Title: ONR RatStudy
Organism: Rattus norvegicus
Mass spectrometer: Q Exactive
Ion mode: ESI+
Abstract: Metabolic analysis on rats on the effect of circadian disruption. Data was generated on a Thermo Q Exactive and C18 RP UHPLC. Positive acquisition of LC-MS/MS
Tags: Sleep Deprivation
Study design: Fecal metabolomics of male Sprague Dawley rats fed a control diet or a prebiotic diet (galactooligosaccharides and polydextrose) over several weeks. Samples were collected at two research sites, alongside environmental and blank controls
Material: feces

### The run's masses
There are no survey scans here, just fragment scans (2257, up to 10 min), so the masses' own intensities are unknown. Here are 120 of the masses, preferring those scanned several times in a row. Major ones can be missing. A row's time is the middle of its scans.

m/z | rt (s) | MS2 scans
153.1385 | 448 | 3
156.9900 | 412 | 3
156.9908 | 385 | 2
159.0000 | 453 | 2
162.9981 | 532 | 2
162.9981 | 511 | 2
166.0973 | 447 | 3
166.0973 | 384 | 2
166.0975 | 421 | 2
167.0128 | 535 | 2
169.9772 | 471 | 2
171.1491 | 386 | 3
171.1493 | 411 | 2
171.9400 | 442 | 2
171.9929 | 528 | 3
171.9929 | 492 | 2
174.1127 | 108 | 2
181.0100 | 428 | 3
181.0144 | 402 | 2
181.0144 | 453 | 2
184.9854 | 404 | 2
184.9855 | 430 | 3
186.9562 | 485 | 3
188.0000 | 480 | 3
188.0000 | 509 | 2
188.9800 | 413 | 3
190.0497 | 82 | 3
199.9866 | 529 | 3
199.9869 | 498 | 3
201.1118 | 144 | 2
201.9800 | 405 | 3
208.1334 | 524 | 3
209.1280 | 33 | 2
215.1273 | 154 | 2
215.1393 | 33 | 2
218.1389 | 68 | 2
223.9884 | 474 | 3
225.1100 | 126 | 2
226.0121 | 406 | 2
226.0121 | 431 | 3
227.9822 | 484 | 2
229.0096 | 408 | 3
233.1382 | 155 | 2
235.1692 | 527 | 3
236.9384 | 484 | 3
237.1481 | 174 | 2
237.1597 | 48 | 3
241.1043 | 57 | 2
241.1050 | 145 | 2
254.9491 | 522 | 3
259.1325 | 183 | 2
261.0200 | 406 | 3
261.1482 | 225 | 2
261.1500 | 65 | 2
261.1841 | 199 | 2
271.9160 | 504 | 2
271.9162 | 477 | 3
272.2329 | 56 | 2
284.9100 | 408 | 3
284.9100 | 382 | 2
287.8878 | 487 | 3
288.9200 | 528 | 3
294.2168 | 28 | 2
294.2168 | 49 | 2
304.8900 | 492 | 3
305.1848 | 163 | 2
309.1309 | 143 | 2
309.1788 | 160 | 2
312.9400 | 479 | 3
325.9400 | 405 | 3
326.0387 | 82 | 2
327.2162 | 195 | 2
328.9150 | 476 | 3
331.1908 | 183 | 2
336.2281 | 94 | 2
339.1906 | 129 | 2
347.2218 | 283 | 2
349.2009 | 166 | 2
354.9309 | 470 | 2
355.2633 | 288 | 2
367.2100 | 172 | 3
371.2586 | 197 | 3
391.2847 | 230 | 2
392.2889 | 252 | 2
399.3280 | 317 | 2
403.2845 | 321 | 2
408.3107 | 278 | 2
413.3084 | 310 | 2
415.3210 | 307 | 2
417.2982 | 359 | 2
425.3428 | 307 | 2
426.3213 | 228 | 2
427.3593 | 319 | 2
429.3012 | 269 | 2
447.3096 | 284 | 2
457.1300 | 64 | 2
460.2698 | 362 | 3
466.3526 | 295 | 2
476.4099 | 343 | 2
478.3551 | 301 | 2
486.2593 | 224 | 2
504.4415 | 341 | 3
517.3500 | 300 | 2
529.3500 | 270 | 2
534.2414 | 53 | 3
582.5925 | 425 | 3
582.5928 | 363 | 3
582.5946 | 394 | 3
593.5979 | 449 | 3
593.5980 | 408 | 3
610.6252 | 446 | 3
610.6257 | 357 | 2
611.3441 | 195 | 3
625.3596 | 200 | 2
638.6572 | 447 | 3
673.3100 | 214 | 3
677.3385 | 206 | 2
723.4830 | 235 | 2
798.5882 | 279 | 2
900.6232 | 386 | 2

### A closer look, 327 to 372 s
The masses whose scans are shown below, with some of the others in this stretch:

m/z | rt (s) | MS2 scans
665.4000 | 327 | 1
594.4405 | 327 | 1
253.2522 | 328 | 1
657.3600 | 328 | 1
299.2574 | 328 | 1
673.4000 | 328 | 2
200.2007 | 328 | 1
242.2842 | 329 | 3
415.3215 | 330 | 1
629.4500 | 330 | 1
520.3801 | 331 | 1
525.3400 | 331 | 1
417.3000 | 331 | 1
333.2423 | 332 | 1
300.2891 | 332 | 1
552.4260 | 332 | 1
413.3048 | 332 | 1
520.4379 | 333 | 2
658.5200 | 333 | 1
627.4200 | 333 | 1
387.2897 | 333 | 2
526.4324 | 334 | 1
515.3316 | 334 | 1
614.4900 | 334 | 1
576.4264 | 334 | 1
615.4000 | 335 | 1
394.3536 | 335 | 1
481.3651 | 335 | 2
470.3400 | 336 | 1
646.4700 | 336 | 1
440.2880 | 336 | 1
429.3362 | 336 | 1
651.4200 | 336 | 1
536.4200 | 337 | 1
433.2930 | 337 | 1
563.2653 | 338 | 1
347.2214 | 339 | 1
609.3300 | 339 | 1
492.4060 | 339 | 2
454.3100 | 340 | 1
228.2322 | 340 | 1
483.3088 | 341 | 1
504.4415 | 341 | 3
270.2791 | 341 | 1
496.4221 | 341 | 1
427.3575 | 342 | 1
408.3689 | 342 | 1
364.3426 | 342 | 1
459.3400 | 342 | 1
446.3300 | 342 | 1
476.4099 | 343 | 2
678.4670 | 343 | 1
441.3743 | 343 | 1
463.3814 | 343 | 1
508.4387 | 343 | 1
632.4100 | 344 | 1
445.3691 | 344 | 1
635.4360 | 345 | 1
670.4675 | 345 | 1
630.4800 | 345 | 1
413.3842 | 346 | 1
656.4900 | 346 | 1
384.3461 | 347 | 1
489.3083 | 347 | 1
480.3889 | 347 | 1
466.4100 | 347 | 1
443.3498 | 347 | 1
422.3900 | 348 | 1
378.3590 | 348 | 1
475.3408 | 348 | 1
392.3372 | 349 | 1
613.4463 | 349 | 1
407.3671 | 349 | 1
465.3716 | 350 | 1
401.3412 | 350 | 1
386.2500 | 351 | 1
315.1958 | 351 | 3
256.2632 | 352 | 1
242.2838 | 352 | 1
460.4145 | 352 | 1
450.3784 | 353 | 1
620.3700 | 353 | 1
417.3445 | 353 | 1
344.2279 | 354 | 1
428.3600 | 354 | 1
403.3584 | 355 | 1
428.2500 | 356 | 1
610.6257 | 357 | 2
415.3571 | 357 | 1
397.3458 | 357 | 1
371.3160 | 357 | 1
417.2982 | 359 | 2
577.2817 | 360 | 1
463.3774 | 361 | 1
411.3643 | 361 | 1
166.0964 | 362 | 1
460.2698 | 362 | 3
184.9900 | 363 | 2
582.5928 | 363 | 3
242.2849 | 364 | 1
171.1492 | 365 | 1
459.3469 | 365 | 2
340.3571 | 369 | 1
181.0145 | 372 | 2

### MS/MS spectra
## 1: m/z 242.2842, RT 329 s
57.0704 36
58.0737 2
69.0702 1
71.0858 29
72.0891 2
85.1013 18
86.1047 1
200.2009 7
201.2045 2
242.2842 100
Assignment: The ion is C16H36N+.
Annotated peaks: m/z 57.0704 C4H9+; m/z 71.0858 C5H11+; m/z 85.1013 C6H13+; m/z 242.2842 precursor

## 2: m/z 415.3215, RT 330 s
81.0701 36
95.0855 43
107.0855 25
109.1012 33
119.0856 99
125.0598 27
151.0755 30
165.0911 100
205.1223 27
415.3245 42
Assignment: The ion is C27H43O3+.
Annotated peaks: m/z 81.0701 C6H9+; m/z 95.0855 C7H11+; m/z 107.0855 C8H11+; m/z 109.1012 C8H13+; m/z 119.0856 C9H11+; m/z 125.0598 C7H9O2+; m/z 151.0755 C9H11O2+; m/z 165.0911 C10H13O2+; m/z 205.1223 C13H17O2+; m/z 415.3245 precursor

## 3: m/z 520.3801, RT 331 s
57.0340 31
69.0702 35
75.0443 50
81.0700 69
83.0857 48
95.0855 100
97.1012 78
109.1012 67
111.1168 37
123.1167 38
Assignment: Small ions: 123.1167 C9H15+, 111.1168 C8H15+, 109.1012 C8H13+, 97.1012 C7H13+, 95.0855 C7H11+, 83.0857 C6H11+, 81.0700 C6H9+, 75.0443 C3H7O2+, 69.0702 C5H9+, 57.0340 C3H5O+. Formula candidates: C34H50NO3+ 0.29; C31H54NO3S+ 0.12. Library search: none.

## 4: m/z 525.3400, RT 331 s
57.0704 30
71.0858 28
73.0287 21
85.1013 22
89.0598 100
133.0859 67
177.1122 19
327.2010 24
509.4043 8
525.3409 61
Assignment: Small ions: 89.0598 C4H9O2+, 85.1013 C6H13+, 73.0287 C3H5O2+, 71.0858 C5H11+, 57.0704 C4H9+. Possible markers: 89.0598 (polyethylene glycol unit). Formula candidates: C29H49O8+ 0.31. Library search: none.

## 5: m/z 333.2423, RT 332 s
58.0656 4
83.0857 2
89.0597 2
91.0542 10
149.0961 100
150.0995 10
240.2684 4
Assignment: Best ion formula, uncertain: C21H33O3+. The call may need more than this one scan.
Annotated peaks: m/z 91.0542 C7H7+; m/z 149.0961 C10H13O+

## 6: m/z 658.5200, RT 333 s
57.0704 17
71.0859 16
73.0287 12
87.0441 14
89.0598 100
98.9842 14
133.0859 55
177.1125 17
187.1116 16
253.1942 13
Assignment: Best ion formula, uncertain: C37H72NO8+. The call may need more than this one scan.
Annotated peaks: m/z 57.0704 C4H9+; m/z 71.0859 C5H11+; m/z 73.0287 C3H5O2+; m/z 87.0441 C4H7O2+; m/z 187.1116 C13H15O+; m/z 253.1942 C19H25+
Candidates for C37H68O8 [M+NH4]+, with the chance of each: CCCCC(CC)C(=O)OCC(COC(=O)C(CC)CCCC)(COC(=O)C(CC)CCCC)COC(=O)C(CC)CCCC 23%; CCCC(CCC)C(=O)OCC(COC(=O)C(CCC)CCC)(COC(=O)C(CCC)CCC)COC(=O)C(CCC)CCC 7%; not listed 70%

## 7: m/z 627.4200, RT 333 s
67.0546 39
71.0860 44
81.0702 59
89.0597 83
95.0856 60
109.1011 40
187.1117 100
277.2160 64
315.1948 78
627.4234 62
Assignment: Small ions: 109.1011 C8H13+, 95.0856 C7H11+, 89.0597 C4H9O2+, 81.0702 C6H9+, 71.0860 C5H11+, 67.0546 C5H7+. Possible markers: 89.0597 (polyethylene glycol unit). Formula: undetermined. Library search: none.

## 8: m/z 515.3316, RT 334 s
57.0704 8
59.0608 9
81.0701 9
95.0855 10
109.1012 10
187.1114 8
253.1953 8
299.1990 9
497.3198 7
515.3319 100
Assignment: Best ion formula, uncertain: C29H48NaO6+. This ion alone may not settle the call.
Annotated peaks: m/z 57.0704 C4H9+; m/z 81.0701 C6H9+; m/z 95.0855 C7H11+; m/z 109.1012 C8H13+; m/z 187.1114 C13H15O+; m/z 253.1953 C19H25+; m/z 515.3319 precursor

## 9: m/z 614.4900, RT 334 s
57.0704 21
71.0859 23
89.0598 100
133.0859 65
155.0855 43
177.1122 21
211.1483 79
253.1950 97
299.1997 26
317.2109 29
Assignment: Small ions: 155.0855 C12H11+, 89.0598 C4H9O2+, 71.0859 C5H11+, 57.0704 C4H9+. Possible markers: 89.0598 (polyethylene glycol unit). Formula: undetermined. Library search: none.

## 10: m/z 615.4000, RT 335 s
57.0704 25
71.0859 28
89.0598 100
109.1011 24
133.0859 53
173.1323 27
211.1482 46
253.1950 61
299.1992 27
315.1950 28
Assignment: Small ions: 173.1323 C13H17+, 109.1011 C8H13+, 89.0598 C4H9O2+, 71.0859 C5H11+, 57.0704 C4H9+. Possible markers: 89.0598 (polyethylene glycol unit). Formula candidates: C33H60O8P+ 0.17; C35H55N2O7+ 0.09. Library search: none.

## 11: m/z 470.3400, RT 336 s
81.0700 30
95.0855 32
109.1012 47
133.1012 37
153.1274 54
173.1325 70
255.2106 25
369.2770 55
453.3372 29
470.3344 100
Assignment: Small ions: 173.1325 C13H17+, 133.1012 C10H13+, 109.1012 C8H13+, 95.0855 C7H11+, 81.0700 C6H9+. Formula candidates: C26H49NO4P+ 0.14. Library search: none.

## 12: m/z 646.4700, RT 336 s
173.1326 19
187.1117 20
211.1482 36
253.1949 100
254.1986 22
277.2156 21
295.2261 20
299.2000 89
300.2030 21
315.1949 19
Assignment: Small ions: 173.1326 C13H17+. Formula: undetermined. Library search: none.

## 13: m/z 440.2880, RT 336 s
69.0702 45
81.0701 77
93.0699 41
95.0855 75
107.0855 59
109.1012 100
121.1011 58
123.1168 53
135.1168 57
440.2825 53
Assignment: Small ions: 135.1168 C10H15+, 123.1168 C9H15+, 109.1012 C8H13+, 107.0855 C8H11+, 95.0855 C7H11+, 93.0699 C7H9+, 81.0701 C6H9+, 69.0702 C5H9+. Formula candidates: C20H42NO9+ 0.14. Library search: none.

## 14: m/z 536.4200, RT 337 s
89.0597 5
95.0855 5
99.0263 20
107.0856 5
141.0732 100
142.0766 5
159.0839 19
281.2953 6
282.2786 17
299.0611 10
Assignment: Small ions: 107.0856 C8H11+, 95.0855 C7H11+, 89.0597 C4H9O2+. Formula: undetermined. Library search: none.

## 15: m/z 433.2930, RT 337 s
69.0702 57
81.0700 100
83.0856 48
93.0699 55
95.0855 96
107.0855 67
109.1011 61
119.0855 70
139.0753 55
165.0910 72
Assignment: Best ion formula, uncertain: C24H42NaO5+. This ion alone may not settle the call.
Annotated peaks: m/z 69.0702 C5H9+; m/z 81.0700 C6H9+; m/z 83.0856 C6H11+; m/z 93.0699 C7H9+; m/z 95.0855 C7H11+; m/z 107.0855 C8H11+; m/z 109.1011 C8H13+; m/z 119.0855 C9H11+; m/z 139.0753 C8H11O2+; m/z 165.0910 C10H13O2+

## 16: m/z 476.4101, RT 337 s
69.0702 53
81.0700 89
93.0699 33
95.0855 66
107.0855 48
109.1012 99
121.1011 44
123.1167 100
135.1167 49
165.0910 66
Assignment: Ion C30H54NO3+, likely [M+NH4]+ of C30H50O3; structure open.
Annotated peaks: m/z 69.0702 C5H9+; m/z 81.0700 C6H9+; m/z 93.0699 C7H9+; m/z 95.0855 C7H11+; m/z 107.0855 C8H11+; m/z 109.1012 C8H13+; m/z 123.1167 C9H15+; m/z 135.1167 C10H15+; m/z 165.0910 C10H13O2+

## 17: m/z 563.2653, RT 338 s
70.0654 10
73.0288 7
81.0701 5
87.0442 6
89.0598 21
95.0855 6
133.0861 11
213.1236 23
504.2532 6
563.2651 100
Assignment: Small ions: 95.0855 C7H11+, 89.0598 C4H9O2+, 87.0442 C4H7O2+, 81.0701 C6H9+, 73.0288 C3H5O2+, 70.0654 C4H8N+. Possible markers: 89.0598 (polyethylene glycol unit), 70.0654 (proline immonium). Formula: undetermined. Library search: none.

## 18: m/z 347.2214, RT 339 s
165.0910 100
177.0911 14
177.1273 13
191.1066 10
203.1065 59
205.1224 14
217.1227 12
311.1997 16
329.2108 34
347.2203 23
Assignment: Ion C21H31O4+, likely [M+H]+ of C21H30O4; structure open.
Annotated peaks: m/z 165.0910 C10H13O2+; m/z 177.0911 C11H13O2+; m/z 177.1273 C12H17O+; m/z 191.1066 C12H15O2+; m/z 203.1065 C13H15O2+; m/z 205.1224 C13H17O2+; m/z 217.1227 C14H17O2+; m/z 311.1997 C21H27O2+; m/z 329.2108 C21H29O3+; m/z 347.2203 precursor
Candidates for C21H30O4 [M+H]+, with the chance of each: Cc1c(C)c2c(c(C)c1O)C=CC(C)(CCCC(C)CCC(=O)O)O2 (in silico) 13%; not listed 87%

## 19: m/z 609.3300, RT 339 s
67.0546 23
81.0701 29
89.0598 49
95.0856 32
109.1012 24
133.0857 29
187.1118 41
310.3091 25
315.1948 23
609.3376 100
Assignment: Small ions: 109.1012 C8H13+, 95.0856 C7H11+, 89.0598 C4H9O2+, 81.0701 C6H9+, 67.0546 C5H7+. Possible markers: 89.0598 (polyethylene glycol unit). Formula: undetermined. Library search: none.

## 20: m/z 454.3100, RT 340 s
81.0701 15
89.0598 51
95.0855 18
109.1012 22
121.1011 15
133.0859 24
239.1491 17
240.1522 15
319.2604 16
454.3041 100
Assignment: Small ions: 109.1012 C8H13+, 95.0855 C7H11+, 89.0598 C4H9O2+, 81.0701 C6H9+. Possible markers: 89.0598 (polyethylene glycol unit). Formula: undetermined. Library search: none.

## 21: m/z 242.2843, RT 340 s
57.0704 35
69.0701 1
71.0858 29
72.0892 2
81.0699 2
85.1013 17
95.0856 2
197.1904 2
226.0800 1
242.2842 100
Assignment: The ion is C16H36N+.
Annotated peaks: m/z 57.0704 C4H9+; m/z 71.0858 C5H11+; m/z 85.1013 C6H13+; m/z 242.2842 precursor

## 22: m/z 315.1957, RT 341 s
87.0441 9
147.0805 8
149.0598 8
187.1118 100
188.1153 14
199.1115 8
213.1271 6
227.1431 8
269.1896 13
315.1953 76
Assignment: Formula C20H26O3, ion [M+H]+. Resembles 1,4a-dimethyl-9-oxo-7-propan-2-yl-3,4,10,10a-tetrahydro-2H-phenanthrene-1-carboxylic acid (CC(C)c1ccc2c(c1)C(=O)CC1C(C)(C(=O)O)CCCC21C) but not peak for peak; possibly an isomer.
Annotated peaks: m/z 147.0805 C10H11O+; m/z 187.1118 C13H15O+; m/z 199.1115 C14H15O+; m/z 213.1271 C15H17O+; m/z 227.1431 C16H19O+; m/z 269.1896 C19H25O+; m/z 315.1953 precursor

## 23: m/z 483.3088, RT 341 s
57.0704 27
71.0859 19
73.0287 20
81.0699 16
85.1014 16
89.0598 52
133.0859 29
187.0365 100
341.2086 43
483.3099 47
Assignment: Small ions: 89.0598 C4H9O2+, 85.1014 C6H13+, 81.0699 C6H9+, 73.0287 C3H5O2+, 71.0859 C5H11+, 57.0704 C4H9+. Possible markers: 89.0598 (polyethylene glycol unit). Formula candidates: C23H48O8P+ 0.31. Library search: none.

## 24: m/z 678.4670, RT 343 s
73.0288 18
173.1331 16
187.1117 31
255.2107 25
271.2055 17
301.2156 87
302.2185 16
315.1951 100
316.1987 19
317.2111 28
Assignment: Small ions: 173.1331 C13H17+, 73.0288 C3H5O2+. Formula: undetermined. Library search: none.

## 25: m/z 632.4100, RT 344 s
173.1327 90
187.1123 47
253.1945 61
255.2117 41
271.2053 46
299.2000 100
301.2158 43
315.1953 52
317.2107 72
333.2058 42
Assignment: Small ions: 173.1327 C13H17+. Formula: undetermined. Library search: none.

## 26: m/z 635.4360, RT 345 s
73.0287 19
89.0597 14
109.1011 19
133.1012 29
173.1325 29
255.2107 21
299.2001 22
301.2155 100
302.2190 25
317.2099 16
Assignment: Small ions: 173.1325 C13H17+, 133.1012 C10H13+, 109.1011 C8H13+, 89.0597 C4H9O2+, 73.0287 C3H5O2+. Formula: undetermined. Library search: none.

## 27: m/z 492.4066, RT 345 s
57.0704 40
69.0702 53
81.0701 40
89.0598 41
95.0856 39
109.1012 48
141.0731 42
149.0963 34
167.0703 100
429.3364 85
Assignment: The ion is C30H54NO4+.
Annotated peaks: m/z 57.0704 C4H9+; m/z 69.0702 C5H9+; m/z 81.0701 C6H9+; m/z 95.0856 C7H11+; m/z 109.1012 C8H13+; m/z 149.0963 C10H13O+; m/z 167.0703 C9H11O3+; m/z 429.3364 C28H45O3+

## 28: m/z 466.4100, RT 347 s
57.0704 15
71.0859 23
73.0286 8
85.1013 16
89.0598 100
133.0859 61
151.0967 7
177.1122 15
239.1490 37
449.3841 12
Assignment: [M+NH4]+ of C25H52O6; a weak lead is CCCCCCCCCCCCCCCOCCOCCOCCOCCOCCO or something close to it.
Annotated peaks: m/z 57.0704 C4H9+; m/z 71.0859 C5H11+; m/z 73.0286 C3H5O2+; m/z 85.1013 C6H13+; m/z 151.0967 C6H15O4+; m/z 239.1490 C10H23O6+; m/z 449.3841 C25H53O6+

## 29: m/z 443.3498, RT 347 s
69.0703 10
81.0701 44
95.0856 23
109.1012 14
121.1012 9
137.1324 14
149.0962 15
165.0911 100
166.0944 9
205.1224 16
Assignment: The ion is C29H47O3+. Class: Prenol lipids.
Annotated peaks: m/z 69.0703 C5H9+; m/z 81.0701 C6H9+; m/z 95.0856 C7H11+; m/z 109.1012 C8H13+; m/z 137.1324 C10H17+; m/z 149.0962 C10H13O+; m/z 165.0911 C10H13O2+; m/z 205.1224 C13H17O2+
Candidates, with the chance of each: 13'-carboxy-alpha-tocopherol, Cc1c(C)c2c(c(C)c1O)CCC(C)(CCCC(C)CCCC(C)CCCC(C)C(=O)O)O2 as [M+H-H2O]+ 14%; CC(C)=CCCC(C)=CCCC(C)=CCCC(C)(O)CCc1c(C)c(O)c(C)c(C)c1O as [M+H]+ 13%; not listed 73%

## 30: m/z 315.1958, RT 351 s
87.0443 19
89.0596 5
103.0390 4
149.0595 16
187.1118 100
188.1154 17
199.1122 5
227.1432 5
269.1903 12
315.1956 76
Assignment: C20H26O3, [M+H]+: 1,4a-dimethyl-9-oxo-7-propan-2-yl-3,4,10,10a-tetrahydro-2H-phenanthrene-1-carboxylic acid or an isomer (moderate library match). CC(C)c1ccc2c(c1)C(=O)CC1C(C)(C(=O)O)CCCC21C.
Annotated peaks: m/z 187.1118 C13H15O+; m/z 199.1122 C14H15O+; m/z 227.1432 C16H19O+; m/z 269.1903 C19H25O+; m/z 315.1956 precursor

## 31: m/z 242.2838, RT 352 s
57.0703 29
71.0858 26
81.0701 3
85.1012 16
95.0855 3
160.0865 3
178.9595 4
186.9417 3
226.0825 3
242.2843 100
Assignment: The ion is C16H36N+.
Annotated peaks: m/z 57.0703 C4H9+; m/z 71.0858 C5H11+; m/z 85.1012 C6H13+; m/z 242.2843 precursor

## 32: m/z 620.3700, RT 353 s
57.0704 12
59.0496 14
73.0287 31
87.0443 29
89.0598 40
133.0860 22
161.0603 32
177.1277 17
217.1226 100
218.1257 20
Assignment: Small ions: 89.0598 C4H9O2+, 87.0443 C4H7O2+, 73.0287 C3H5O2+, 59.0496 C3H7O+, 57.0704 C4H9+. Possible markers: 89.0598 (polyethylene glycol unit). Formula: undetermined. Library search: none.

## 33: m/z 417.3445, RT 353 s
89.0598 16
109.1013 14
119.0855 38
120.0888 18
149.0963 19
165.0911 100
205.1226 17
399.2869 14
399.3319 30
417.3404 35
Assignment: Small ions: 119.0855 C9H11+, 109.1013 C8H13+, 89.0598 C4H9O2+. Possible markers: 89.0598 (polyethylene glycol unit). Formula: undetermined. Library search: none.

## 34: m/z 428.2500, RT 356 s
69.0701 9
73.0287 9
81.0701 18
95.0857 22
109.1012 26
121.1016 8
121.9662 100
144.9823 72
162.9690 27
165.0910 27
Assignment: Small ions: 109.1012 C8H13+, 95.0857 C7H11+, 81.0701 C6H9+, 73.0287 C3H5O2+, 69.0701 C5H9+. Formula: undetermined. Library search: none.

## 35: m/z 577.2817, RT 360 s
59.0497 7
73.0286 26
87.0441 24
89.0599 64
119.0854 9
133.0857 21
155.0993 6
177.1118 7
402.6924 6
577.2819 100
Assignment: Small ions: 119.0854 C9H11+, 89.0599 C4H9O2+, 87.0441 C4H7O2+, 73.0286 C3H5O2+, 59.0497 C3H7O+. Possible markers: 89.0599 (polyethylene glycol unit). Formula candidates: C27H45O13+ 0.15; C34H41O8+ 0.11. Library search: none.

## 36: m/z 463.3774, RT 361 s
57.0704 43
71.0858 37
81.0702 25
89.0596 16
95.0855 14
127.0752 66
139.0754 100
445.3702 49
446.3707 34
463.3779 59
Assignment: The ion is C29H51O4+.
Annotated peaks: m/z 57.0704 C4H9+; m/z 71.0858 C5H11+; m/z 81.0702 C6H9+; m/z 95.0855 C7H11+; m/z 127.0752 C7H11O2+; m/z 139.0754 C8H11O2+; m/z 445.3702 C29H49O3+; m/z 463.3779 precursor

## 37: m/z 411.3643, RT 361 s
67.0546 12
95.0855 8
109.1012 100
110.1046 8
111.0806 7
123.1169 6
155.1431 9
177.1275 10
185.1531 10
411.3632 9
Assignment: Best ion formula, uncertain: C29H47O+.
Annotated peaks: m/z 67.0546 C5H7+; m/z 95.0855 C7H11+; m/z 109.1012 C8H13+; m/z 111.0806 C7H11O+; m/z 123.1169 C9H15+; m/z 155.1431 C10H19O+; m/z 177.1275 C12H17O+; m/z 411.3632 precursor

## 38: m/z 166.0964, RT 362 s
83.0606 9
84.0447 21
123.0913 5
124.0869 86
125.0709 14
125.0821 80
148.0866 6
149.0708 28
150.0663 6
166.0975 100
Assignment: The ion is C8H12N3O+.
Annotated peaks: m/z 83.0606 C4H7N2+; m/z 84.0447 C4H6NO+; m/z 123.0913 C7H11N2+; m/z 124.0869 C6H10N3+; m/z 125.0709 C6H9N2O+; m/z 148.0866 C8H10N3+; m/z 149.0708 C8H9N2O+; m/z 150.0663 C7H8N3O+; m/z 166.0975 precursor

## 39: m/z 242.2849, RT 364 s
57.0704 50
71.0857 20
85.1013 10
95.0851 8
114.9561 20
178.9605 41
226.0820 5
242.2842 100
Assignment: The ion is C16H36N+.
Annotated peaks: m/z 57.0704 C4H9+; m/z 71.0857 C5H11+; m/z 85.1013 C6H13+; m/z 242.2842 precursor

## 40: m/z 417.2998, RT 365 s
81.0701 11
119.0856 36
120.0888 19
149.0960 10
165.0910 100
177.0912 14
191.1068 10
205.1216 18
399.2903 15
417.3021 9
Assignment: The ion is C26H41O4+.
Annotated peaks: m/z 81.0701 C6H9+; m/z 119.0856 C9H11+; m/z 149.0960 C10H13O+; m/z 165.0910 C10H13O2+; m/z 177.0912 C11H13O2+; m/z 191.1068 C12H15O2+; m/z 205.1216 C13H17O2+; m/z 399.2903 C26H39O3+; m/z 417.3021 precursor

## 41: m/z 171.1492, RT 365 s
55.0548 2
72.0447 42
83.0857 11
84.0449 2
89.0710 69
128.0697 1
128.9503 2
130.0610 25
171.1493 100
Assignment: Ion C9H19N2O+, likely [M+H]+ of C9H18N2O; structure open.
Annotated peaks: m/z 72.0447 C3H6NO+; m/z 83.0857 C6H11+; m/z 89.0710 C3H9N2O+; m/z 171.1493 precursor
Candidates for C9H18N2O [M+H]+, with the chance of each: 3-Cyclohexyl-1,1-dimethylurea, CN(C)C(=O)NC1CCCCC1 10%; not listed 90%

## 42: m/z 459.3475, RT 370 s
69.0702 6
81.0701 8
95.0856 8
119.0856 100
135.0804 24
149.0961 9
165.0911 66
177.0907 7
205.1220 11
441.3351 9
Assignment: The ion is C29H47O4+.
Annotated peaks: m/z 69.0702 C5H9+; m/z 81.0701 C6H9+; m/z 95.0856 C7H11+; m/z 119.0856 C9H11+; m/z 135.0804 C9H11O+; m/z 149.0961 C10H13O+; m/z 165.0911 C10H13O2+; m/z 177.0907 C11H13O2+; m/z 205.1220 C13H17O2+; m/z 441.3351 C29H45O3+

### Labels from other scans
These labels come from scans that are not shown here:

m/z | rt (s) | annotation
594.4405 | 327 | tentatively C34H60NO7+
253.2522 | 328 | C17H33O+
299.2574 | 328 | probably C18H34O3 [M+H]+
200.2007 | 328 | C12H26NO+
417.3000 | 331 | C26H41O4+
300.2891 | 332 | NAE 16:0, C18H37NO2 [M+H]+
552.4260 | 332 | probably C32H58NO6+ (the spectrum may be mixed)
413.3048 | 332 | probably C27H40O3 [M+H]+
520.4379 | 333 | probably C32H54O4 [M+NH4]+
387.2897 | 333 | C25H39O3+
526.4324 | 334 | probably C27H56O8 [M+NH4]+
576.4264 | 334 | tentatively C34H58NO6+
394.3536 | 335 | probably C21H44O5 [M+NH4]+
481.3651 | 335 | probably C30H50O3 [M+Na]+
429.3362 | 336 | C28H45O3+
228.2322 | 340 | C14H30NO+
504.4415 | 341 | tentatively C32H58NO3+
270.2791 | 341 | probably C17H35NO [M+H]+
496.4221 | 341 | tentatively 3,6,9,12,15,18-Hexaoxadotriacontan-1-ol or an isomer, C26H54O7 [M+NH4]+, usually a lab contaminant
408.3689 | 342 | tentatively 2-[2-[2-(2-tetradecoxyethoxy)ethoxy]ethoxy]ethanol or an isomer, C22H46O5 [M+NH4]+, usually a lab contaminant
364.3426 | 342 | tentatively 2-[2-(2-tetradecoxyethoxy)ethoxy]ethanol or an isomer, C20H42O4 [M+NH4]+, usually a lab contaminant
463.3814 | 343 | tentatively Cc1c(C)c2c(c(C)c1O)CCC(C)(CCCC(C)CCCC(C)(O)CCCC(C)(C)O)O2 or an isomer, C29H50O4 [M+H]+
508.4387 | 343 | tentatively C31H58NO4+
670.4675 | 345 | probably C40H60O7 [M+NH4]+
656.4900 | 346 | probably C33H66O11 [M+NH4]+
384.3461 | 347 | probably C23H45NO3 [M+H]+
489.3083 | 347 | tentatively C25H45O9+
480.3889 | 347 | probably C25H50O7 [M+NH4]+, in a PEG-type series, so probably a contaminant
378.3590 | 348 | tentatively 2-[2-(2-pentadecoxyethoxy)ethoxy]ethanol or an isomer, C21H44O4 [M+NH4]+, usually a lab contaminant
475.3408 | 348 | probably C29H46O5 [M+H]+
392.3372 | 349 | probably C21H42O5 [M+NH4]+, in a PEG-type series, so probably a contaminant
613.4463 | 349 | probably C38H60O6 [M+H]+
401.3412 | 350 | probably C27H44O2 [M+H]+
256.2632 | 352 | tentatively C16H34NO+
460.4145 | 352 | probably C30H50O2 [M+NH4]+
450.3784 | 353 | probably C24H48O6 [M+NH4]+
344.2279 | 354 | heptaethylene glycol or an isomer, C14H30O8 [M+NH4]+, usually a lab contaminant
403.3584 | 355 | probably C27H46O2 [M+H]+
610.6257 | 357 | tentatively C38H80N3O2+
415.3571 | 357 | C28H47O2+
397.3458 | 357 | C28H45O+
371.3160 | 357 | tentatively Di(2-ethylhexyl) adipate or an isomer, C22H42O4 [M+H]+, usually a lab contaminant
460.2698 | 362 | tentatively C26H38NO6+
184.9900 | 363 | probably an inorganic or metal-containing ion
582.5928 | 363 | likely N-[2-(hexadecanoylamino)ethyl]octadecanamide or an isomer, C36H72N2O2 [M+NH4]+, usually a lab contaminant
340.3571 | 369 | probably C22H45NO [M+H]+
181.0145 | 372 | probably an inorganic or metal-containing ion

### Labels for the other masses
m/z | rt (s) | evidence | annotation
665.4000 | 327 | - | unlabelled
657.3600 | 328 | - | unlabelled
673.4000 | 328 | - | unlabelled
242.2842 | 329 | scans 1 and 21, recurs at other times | C16H36N+ (perhaps background, or a peak's tail)
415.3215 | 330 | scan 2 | C27H43O3+
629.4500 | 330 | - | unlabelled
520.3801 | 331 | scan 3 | unlabelled
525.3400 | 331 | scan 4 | unlabelled
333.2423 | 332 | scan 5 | tentatively C21H33O3+
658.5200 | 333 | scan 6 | tentatively C37H72NO8+
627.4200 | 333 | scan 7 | unlabelled
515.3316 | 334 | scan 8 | tentatively C29H48NaO6+
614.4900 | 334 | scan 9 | unlabelled
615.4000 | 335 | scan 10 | unlabelled
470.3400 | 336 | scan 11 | unlabelled
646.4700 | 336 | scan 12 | unlabelled
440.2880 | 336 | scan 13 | unlabelled
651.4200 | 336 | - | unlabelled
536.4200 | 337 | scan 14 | unlabelled
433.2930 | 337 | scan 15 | tentatively C24H42NaO5+
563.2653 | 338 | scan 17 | unlabelled
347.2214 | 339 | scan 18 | probably C21H30O4 [M+H]+
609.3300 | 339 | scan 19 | unlabelled
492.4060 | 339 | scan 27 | C30H54NO4+
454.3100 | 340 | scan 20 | unlabelled
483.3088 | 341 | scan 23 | unlabelled
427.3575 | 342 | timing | probably [M+H-2H2O]+ of the molecule that gives 463.3814 (C29H50O4)
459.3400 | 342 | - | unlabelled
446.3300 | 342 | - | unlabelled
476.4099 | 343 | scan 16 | probably C30H50O3 [M+NH4]+
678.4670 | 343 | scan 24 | unlabelled
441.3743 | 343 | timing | probably [M+H-H2O]+ of the molecule that gives 476.4099 (C30H50O3)
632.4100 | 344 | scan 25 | unlabelled
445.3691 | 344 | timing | probably [M+H-H2O]+ of the molecule that gives 463.3814 (C29H50O4)
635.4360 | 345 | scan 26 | unlabelled
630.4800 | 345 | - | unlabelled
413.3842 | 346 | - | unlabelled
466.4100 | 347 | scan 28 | tentatively CCCCCCCCCCCCCCCOCCOCCOCCOCCOCCO or an isomer, C25H52O6 [M+NH4]+, usually a lab contaminant
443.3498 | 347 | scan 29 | C29H47O3+
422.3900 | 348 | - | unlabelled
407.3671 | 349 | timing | probably [M+H-2H2O]+ of the molecule that gives 460.4145 (C30H50O2)
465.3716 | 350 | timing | probably [M+Na]+ of the molecule that gives 460.4145 (C30H50O2)
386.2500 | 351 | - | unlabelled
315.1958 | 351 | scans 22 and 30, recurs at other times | tentatively 1,4a-dimethyl-9-oxo-7-propan-2-yl-3,4,10,10a-tetrahydro-2H-phenanthrene-1-carboxylic acid or an isomer, C20H26O3 [M+H]+ (perhaps background, or a peak's tail)
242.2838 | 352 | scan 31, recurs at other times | C16H36N+ (perhaps background, or a peak's tail)
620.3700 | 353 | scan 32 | unlabelled
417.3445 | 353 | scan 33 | unlabelled
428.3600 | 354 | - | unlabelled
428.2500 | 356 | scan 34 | unlabelled
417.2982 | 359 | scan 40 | C26H41O4+
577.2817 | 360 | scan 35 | unlabelled
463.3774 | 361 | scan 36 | C29H51O4+
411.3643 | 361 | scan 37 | tentatively C29H47O+
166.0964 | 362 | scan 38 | C8H12N3O+
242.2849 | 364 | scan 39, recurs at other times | C16H36N+ (perhaps background, or a peak's tail)
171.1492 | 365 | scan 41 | probably C9H18N2O [M+H]+
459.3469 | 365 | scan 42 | C29H47O4+

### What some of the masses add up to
- At 343 s, 2 masses probably come from one molecule, C30H50O3: 476.4099 [M+NH4]+ and 441.3743 [M+H-H2O]+.
- At 343 s, 3 masses probably come from one molecule, tentatively Cc1c(C)c2c(c(C)c1O)CCC(C)(CCCC(C)CCCC(C)(O)CCCC(C)(C)O)O2 or an isomer (C29H50O4): 463.3814 [M+H]+, 445.3691 [M+H-H2O]+ and 427.3575 [M+H-2H2O]+.
- At 352 s, 3 masses probably come from one molecule, C30H50O2: 460.4145 [M+NH4]+, 465.3716 [M+Na]+ and 407.3671 [M+H-2H2O]+.